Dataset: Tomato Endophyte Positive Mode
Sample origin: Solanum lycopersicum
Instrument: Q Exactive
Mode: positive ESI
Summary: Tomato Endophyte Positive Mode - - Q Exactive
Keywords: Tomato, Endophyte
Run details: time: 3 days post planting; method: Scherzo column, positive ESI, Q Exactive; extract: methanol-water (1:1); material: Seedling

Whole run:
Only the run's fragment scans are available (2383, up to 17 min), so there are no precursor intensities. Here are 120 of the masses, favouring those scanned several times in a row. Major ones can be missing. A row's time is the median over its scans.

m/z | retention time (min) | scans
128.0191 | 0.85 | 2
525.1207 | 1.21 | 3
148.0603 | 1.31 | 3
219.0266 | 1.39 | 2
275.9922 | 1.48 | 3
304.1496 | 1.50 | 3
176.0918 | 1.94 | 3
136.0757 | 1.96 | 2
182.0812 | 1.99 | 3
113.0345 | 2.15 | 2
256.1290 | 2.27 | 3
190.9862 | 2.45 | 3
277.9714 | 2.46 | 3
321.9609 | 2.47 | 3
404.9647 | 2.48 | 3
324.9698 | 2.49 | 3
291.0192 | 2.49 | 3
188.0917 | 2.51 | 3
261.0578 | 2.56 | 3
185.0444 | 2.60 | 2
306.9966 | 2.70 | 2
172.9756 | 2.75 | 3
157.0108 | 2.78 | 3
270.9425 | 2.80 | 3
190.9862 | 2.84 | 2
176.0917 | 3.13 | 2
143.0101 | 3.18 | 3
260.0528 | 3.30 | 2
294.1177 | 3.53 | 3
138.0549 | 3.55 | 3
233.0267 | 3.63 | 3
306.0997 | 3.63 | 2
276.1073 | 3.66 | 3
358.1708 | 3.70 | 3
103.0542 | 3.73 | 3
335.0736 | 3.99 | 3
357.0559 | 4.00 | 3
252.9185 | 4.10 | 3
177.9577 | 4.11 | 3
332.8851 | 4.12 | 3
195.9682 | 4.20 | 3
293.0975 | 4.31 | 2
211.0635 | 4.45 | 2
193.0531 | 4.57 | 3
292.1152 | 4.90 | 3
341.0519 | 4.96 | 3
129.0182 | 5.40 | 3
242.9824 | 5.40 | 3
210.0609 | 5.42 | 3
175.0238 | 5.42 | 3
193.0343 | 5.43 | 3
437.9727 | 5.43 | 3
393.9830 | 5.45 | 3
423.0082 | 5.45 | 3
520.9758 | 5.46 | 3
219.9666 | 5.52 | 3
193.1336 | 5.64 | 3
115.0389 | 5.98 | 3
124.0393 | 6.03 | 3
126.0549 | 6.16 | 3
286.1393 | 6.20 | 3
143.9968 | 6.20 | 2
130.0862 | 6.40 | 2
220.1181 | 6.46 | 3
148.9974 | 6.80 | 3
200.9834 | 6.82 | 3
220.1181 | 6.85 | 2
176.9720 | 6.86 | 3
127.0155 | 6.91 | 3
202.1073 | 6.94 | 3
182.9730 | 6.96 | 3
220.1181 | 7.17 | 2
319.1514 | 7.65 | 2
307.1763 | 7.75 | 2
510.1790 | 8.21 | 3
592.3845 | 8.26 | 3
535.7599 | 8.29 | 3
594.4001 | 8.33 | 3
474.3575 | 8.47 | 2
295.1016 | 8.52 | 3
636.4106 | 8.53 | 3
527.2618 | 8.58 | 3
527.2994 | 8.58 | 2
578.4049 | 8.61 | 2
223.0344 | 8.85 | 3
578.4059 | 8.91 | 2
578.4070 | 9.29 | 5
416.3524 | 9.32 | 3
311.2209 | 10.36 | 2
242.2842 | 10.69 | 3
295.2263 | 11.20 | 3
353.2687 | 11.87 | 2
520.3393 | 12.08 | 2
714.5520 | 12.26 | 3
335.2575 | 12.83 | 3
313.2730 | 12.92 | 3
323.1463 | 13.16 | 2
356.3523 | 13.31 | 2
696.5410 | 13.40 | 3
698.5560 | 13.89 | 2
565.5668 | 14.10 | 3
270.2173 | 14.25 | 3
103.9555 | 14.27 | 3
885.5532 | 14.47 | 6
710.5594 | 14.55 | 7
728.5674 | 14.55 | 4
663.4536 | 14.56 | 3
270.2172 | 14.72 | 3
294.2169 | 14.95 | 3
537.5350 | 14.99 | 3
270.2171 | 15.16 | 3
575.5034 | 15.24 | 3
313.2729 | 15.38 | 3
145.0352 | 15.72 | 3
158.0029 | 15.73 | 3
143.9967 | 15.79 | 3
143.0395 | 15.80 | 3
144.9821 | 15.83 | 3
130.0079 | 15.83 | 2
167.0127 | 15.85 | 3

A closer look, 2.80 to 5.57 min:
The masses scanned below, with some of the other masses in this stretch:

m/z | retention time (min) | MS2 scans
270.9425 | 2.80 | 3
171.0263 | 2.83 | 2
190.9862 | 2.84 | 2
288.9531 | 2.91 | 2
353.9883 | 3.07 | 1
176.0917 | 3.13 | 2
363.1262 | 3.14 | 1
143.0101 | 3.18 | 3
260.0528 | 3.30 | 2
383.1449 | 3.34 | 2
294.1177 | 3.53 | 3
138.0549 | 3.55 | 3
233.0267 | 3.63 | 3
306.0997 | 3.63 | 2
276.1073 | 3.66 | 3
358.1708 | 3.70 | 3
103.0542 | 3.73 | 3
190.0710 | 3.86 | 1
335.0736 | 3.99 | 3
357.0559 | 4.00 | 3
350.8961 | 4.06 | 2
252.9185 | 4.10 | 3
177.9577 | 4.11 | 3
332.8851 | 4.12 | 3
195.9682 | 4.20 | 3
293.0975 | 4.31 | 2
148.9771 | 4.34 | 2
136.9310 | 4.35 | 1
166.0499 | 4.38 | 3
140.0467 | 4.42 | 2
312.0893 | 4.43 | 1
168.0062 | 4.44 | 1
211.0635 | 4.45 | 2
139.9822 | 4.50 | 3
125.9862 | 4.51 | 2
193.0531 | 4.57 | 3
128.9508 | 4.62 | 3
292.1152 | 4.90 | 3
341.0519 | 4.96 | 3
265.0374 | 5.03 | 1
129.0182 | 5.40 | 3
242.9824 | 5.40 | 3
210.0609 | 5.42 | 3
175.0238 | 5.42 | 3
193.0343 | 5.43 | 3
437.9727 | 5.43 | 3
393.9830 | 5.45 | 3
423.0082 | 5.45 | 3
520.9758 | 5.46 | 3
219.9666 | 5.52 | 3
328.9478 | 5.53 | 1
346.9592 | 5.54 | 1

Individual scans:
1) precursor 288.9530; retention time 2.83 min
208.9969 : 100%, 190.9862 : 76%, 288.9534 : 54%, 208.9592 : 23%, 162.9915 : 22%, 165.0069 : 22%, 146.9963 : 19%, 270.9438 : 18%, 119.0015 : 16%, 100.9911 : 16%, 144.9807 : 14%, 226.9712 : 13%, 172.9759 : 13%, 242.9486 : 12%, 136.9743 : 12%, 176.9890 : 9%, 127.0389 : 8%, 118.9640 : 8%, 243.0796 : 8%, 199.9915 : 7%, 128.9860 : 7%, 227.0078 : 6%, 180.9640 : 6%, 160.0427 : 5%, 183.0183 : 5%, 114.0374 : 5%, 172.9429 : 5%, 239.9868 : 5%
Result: Likely metal adduct ion. Confidence 0.56.

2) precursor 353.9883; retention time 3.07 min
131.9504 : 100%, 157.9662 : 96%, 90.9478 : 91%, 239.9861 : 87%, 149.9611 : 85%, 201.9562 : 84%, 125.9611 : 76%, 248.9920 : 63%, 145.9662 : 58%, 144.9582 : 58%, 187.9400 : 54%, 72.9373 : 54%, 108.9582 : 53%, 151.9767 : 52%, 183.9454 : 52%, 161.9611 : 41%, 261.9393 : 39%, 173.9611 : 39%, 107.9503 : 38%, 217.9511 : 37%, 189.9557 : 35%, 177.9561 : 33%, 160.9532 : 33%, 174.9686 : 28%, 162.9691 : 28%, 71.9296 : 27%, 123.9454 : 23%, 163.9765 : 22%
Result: Likely inorganic or metal-containing ion. Confidence 0.80.

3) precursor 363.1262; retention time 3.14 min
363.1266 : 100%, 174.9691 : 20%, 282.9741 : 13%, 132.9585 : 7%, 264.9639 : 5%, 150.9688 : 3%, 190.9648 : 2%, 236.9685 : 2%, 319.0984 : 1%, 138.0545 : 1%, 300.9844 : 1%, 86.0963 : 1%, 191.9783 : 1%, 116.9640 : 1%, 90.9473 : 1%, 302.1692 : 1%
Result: The ion is C13H24NaO10+. A better scan would help confirm this.

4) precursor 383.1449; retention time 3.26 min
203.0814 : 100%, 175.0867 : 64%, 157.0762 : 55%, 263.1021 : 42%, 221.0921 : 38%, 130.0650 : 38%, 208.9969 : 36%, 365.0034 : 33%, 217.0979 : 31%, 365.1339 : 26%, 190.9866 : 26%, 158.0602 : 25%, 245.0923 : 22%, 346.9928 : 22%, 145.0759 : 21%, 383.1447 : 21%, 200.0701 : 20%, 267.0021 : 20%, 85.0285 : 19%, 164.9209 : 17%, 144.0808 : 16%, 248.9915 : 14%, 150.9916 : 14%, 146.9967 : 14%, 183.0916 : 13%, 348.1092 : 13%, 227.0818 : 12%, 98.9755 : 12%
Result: Likely formula C17H22N2O8 ([M+H]+, ion C17H23N2O8+). Confidence 0.89.
Peak formulas, by exact mass:
85.0285: C4H5O2+
130.0650: C9H8N+
144.0808: C10H10N+
145.0759: C9H9N2+
157.0762: C10H9N2+
158.0602: C10H8NO+
175.0867: C10H11N2O+
183.0916: C12H11N2+
200.0701: C12H10NO2+
203.0814: C11H11N2O2+
217.0979: C12H13N2O2+
221.0921: C11H13N2O3+
245.0923: C13H13N2O3+
263.1021: C13H15N2O4+
348.1092: C17H18NO7+ loss of H2O + NH3
365.1339: C17H21N2O7+ loss of H2O
383.1447: precursor

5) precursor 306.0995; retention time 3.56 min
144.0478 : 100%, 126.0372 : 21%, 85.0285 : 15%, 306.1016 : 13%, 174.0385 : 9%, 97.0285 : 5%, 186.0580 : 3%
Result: Likely formula C12H19NO6S ([M+H]+, ion C12H20NO6S+). Confidence 0.97.
Possible structures for C12H19NO6S [M+H]+ (probability):
Cc1ncsc1CCOC1OC(CO)C(O)C(O)C1O (in silico), p=21%
Cc1csc(CCOC2OC(CO)C(O)C(O)C2O)n1, p=3%
other, p=76%
Peak formulas, by exact mass:
85.0285: C4H5O2+
97.0285: C5H5O2+
126.0372: C6H8NS+
144.0478: C6H10NOS+
306.1016: precursor

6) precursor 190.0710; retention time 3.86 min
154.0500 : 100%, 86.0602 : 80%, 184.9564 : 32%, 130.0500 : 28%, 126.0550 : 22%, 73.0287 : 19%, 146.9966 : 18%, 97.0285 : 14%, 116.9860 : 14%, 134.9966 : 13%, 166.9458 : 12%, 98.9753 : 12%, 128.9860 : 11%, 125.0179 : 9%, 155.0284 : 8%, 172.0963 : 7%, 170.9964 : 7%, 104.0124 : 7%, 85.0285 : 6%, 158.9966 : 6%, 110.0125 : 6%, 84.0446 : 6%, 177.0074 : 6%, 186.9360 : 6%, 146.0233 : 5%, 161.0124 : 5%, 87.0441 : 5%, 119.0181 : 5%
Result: The ion is C7H12NO5+. Confidence 0.99.
Peak formulas, by exact mass:
73.0287: C3H5O2+
84.0446: C4H6NO+
85.0285: C4H5O2+
86.0602: C4H8NO+
87.0441: C4H7O2+
97.0285: C5H5O2+ loss of C2H7NO3
126.0550: C6H8NO2+ loss of CH2O2 + H2O
130.0500: C5H8NO3+ loss of C2H4O2
154.0500: C7H8NO3+ loss of 2 H2O

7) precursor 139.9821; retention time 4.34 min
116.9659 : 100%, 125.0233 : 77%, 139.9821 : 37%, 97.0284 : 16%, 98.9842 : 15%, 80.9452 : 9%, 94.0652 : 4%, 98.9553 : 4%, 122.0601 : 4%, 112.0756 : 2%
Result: Likely inorganic or metal-containing ion. A better scan would help confirm this. Confidence 0.78.

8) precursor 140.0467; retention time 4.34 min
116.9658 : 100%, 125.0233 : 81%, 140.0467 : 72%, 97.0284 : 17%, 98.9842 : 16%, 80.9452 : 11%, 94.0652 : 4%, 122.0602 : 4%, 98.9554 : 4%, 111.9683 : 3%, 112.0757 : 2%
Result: By mass alone: 125.0233 C6H5O3+, 97.0284 C5H5O2+. Formula: undetermined. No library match.

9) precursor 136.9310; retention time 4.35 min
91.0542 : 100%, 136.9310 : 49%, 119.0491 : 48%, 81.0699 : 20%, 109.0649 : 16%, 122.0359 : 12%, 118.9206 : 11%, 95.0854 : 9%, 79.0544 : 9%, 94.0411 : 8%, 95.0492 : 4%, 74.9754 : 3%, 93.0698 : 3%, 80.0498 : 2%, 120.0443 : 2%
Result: Losses from the precursor: H2O to 118.9206. Formula: undetermined. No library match.

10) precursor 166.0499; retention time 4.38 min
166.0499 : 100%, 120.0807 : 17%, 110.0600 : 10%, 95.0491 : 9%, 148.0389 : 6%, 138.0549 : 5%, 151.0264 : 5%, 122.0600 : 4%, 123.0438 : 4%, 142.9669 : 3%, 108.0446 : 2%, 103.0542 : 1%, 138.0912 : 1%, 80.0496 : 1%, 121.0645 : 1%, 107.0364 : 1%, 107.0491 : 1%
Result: Likely formula C8H7NO3 ([M+H]+, ion C8H8NO3+). Confidence 0.87.
Possible structures for C8H7NO3 [M+H]+ (probability):
Coixol, COc1ccc2nc(O)oc2c1, p=45%
5-methoxy-3H-1,3-benzoxazol-2-one, COc1ccc2oc(=O)[nH]c2c1, p=11%
other, p=44%
Peak formulas, by exact mass:
80.0496: C5H6N+ loss of C3H2O3
95.0491: C6H7O+ loss of C2HNO2
108.0446: C6H6NO+ loss of C2H2O2
110.0600: C6H8NO+ loss of C2O2
122.0600: C7H8NO+ loss of CO2
123.0438: C7H7O2+ loss of HNCO
138.0549: C7H8NO2+ loss of CO
148.0389: C8H6NO2+ loss of H2O
151.0264: C7H5NO3+•
166.0499: precursor

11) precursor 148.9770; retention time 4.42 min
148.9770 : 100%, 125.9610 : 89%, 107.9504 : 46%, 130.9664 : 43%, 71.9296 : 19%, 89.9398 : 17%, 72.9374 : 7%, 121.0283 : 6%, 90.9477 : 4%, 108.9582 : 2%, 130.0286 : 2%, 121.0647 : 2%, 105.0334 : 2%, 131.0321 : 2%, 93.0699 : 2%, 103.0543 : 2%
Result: Reads as iron adduct ion (FeC2H7NO3+). Confidence 0.97.

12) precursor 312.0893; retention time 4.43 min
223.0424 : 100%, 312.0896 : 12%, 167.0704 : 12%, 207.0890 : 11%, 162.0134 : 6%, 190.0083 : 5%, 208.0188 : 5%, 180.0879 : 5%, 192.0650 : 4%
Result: Formula candidates: C14H18NO5S+ 0.41. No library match.

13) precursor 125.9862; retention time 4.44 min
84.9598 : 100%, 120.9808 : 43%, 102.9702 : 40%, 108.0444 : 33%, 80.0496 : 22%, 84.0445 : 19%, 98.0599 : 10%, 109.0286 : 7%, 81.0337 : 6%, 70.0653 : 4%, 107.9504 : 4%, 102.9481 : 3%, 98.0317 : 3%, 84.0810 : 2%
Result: Reads as calcium adduct ion (CaC3H4NO2+). Confidence 0.65.

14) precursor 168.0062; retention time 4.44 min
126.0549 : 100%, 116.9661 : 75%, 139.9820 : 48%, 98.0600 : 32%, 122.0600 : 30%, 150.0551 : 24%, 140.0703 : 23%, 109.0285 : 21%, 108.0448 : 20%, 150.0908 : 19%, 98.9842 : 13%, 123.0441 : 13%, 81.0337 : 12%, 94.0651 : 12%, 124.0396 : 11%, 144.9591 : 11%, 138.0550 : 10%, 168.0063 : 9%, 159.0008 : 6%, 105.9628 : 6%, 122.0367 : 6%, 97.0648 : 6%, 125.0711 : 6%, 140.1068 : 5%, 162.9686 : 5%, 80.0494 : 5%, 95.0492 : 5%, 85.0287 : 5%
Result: Formula: undetermined. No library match.

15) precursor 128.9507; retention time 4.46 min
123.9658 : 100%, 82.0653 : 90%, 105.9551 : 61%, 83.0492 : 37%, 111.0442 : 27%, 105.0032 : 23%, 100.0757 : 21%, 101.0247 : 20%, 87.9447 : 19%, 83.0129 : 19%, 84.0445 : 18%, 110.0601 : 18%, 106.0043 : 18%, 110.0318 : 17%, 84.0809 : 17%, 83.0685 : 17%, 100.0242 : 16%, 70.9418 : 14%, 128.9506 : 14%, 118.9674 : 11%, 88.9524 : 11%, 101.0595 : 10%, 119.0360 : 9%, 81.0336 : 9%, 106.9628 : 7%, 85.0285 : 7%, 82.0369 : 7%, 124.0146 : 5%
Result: Formula: undetermined. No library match.

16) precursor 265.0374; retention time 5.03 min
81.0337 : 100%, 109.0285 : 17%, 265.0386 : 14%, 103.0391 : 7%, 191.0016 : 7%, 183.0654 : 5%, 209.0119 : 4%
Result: Ion formula probably C9H13O7S+. Confidence 0.66.
Peak formulas, by exact mass:
81.0337: C5H5O+
103.0391: C4H7O3+
109.0285: C6H5O2+
183.0654: C9H11O4+ loss of H2O3S
191.0016: C6H7O5S+ loss of C3H6O2
265.0386: precursor

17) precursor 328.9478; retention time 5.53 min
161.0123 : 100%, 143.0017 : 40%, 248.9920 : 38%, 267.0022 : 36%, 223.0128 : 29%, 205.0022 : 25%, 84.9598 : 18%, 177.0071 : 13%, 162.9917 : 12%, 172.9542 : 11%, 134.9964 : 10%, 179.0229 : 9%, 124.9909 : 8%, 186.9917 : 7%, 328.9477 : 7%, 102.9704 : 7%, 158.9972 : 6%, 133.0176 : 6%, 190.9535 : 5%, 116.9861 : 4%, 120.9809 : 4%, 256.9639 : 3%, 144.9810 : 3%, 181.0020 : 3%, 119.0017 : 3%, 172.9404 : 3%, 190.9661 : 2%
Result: Likely metal adduct ion. Confidence 0.53.

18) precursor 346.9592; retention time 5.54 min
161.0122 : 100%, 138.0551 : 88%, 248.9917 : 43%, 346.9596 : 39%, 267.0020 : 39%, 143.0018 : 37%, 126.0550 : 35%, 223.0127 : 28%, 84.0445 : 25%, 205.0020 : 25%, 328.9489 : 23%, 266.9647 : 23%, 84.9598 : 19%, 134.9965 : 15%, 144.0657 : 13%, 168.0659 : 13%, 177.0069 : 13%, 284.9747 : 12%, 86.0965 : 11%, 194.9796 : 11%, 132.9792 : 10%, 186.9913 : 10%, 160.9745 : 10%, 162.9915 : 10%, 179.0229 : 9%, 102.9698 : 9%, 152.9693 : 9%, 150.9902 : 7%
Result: Losses from the precursor: H2O to 328.9489, SO3 to 267.0020. By mass alone: 144.0657 C6H10NO3+, 138.0551 C7H8NO2+, 126.0550 C6H8NO2+, 86.0965 C5H12N+, 84.0445 C4H6NO+. Possible markers: 84.0445 (glutamate or glutamine fragment). Formula: undetermined. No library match.

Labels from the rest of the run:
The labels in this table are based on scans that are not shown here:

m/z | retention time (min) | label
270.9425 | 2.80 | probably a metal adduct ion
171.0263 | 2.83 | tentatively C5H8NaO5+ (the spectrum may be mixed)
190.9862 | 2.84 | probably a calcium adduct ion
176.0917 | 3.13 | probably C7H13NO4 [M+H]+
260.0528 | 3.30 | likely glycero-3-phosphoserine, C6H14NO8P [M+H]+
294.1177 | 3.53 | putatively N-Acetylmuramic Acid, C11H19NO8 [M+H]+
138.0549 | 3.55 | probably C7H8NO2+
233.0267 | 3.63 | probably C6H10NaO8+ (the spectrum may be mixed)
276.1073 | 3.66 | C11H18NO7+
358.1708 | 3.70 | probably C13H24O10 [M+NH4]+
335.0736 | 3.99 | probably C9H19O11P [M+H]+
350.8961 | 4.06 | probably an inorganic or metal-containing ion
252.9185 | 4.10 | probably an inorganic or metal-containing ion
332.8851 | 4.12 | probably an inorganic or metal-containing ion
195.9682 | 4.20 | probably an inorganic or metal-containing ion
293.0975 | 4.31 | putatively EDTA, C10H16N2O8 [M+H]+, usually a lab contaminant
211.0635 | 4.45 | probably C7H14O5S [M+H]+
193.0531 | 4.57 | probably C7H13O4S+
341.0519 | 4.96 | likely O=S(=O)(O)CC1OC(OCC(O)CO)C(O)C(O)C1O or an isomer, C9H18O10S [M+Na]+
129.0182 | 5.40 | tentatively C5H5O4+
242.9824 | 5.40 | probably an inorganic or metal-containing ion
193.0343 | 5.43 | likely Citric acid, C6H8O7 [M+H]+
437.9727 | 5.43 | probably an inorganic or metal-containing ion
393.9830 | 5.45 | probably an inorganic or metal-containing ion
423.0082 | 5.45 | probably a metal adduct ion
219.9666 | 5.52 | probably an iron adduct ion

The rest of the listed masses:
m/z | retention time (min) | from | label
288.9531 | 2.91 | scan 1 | probably a metal adduct ion
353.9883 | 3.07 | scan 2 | probably an inorganic or metal-containing ion
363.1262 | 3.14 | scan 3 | probably C13H24NaO10+
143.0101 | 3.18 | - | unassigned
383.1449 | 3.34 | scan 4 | probably C17H22N2O8 [M+H]+
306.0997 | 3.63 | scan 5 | probably C12H19NO6S [M+H]+
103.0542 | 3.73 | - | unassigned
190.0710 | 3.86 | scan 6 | C7H12NO5+
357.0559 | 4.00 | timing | probably [M+Na]+ of the molecule that gives 335.0736 (C9H19O11P)
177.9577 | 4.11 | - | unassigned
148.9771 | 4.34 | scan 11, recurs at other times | probably an iron adduct ion (perhaps background, or a peak's tail)
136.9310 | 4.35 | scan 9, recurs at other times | unassigned (perhaps background, or a peak's tail)
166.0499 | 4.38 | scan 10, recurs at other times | probably C8H7NO3 [M+H]+ (perhaps background, or a peak's tail)
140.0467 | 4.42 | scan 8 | unassigned
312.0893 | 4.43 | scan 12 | unassigned
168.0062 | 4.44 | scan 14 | unassigned
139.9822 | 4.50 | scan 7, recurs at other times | probably an inorganic or metal-containing ion (perhaps background, or a peak's tail)
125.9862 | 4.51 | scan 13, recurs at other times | probably a calcium adduct ion (perhaps background, or a peak's tail)
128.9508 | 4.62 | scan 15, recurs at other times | unassigned (perhaps background, or a peak's tail)
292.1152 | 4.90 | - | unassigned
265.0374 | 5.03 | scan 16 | tentatively C9H13O7S+
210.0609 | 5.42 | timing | probably [M+NH4]+ of the molecule that gives 193.0343 (likely Citric acid)
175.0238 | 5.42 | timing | probably [M+H-H2O]+ of the molecule that gives 193.0343 (likely Citric acid)
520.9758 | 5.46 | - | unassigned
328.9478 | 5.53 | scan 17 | probably a metal adduct ion
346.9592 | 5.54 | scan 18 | unassigned

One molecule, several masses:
- At 3.99 min, 2 masses probably come from one molecule, C9H19O11P: 335.0736 [M+H]+ and 357.0559 [M+Na]+.
- At 5.43 min, 3 masses probably come from one molecule, likely Citric acid (C6H8O7): 193.0343 [M+H]+, 210.0609 [M+NH4]+ and 175.0238 [M+H-H2O]+.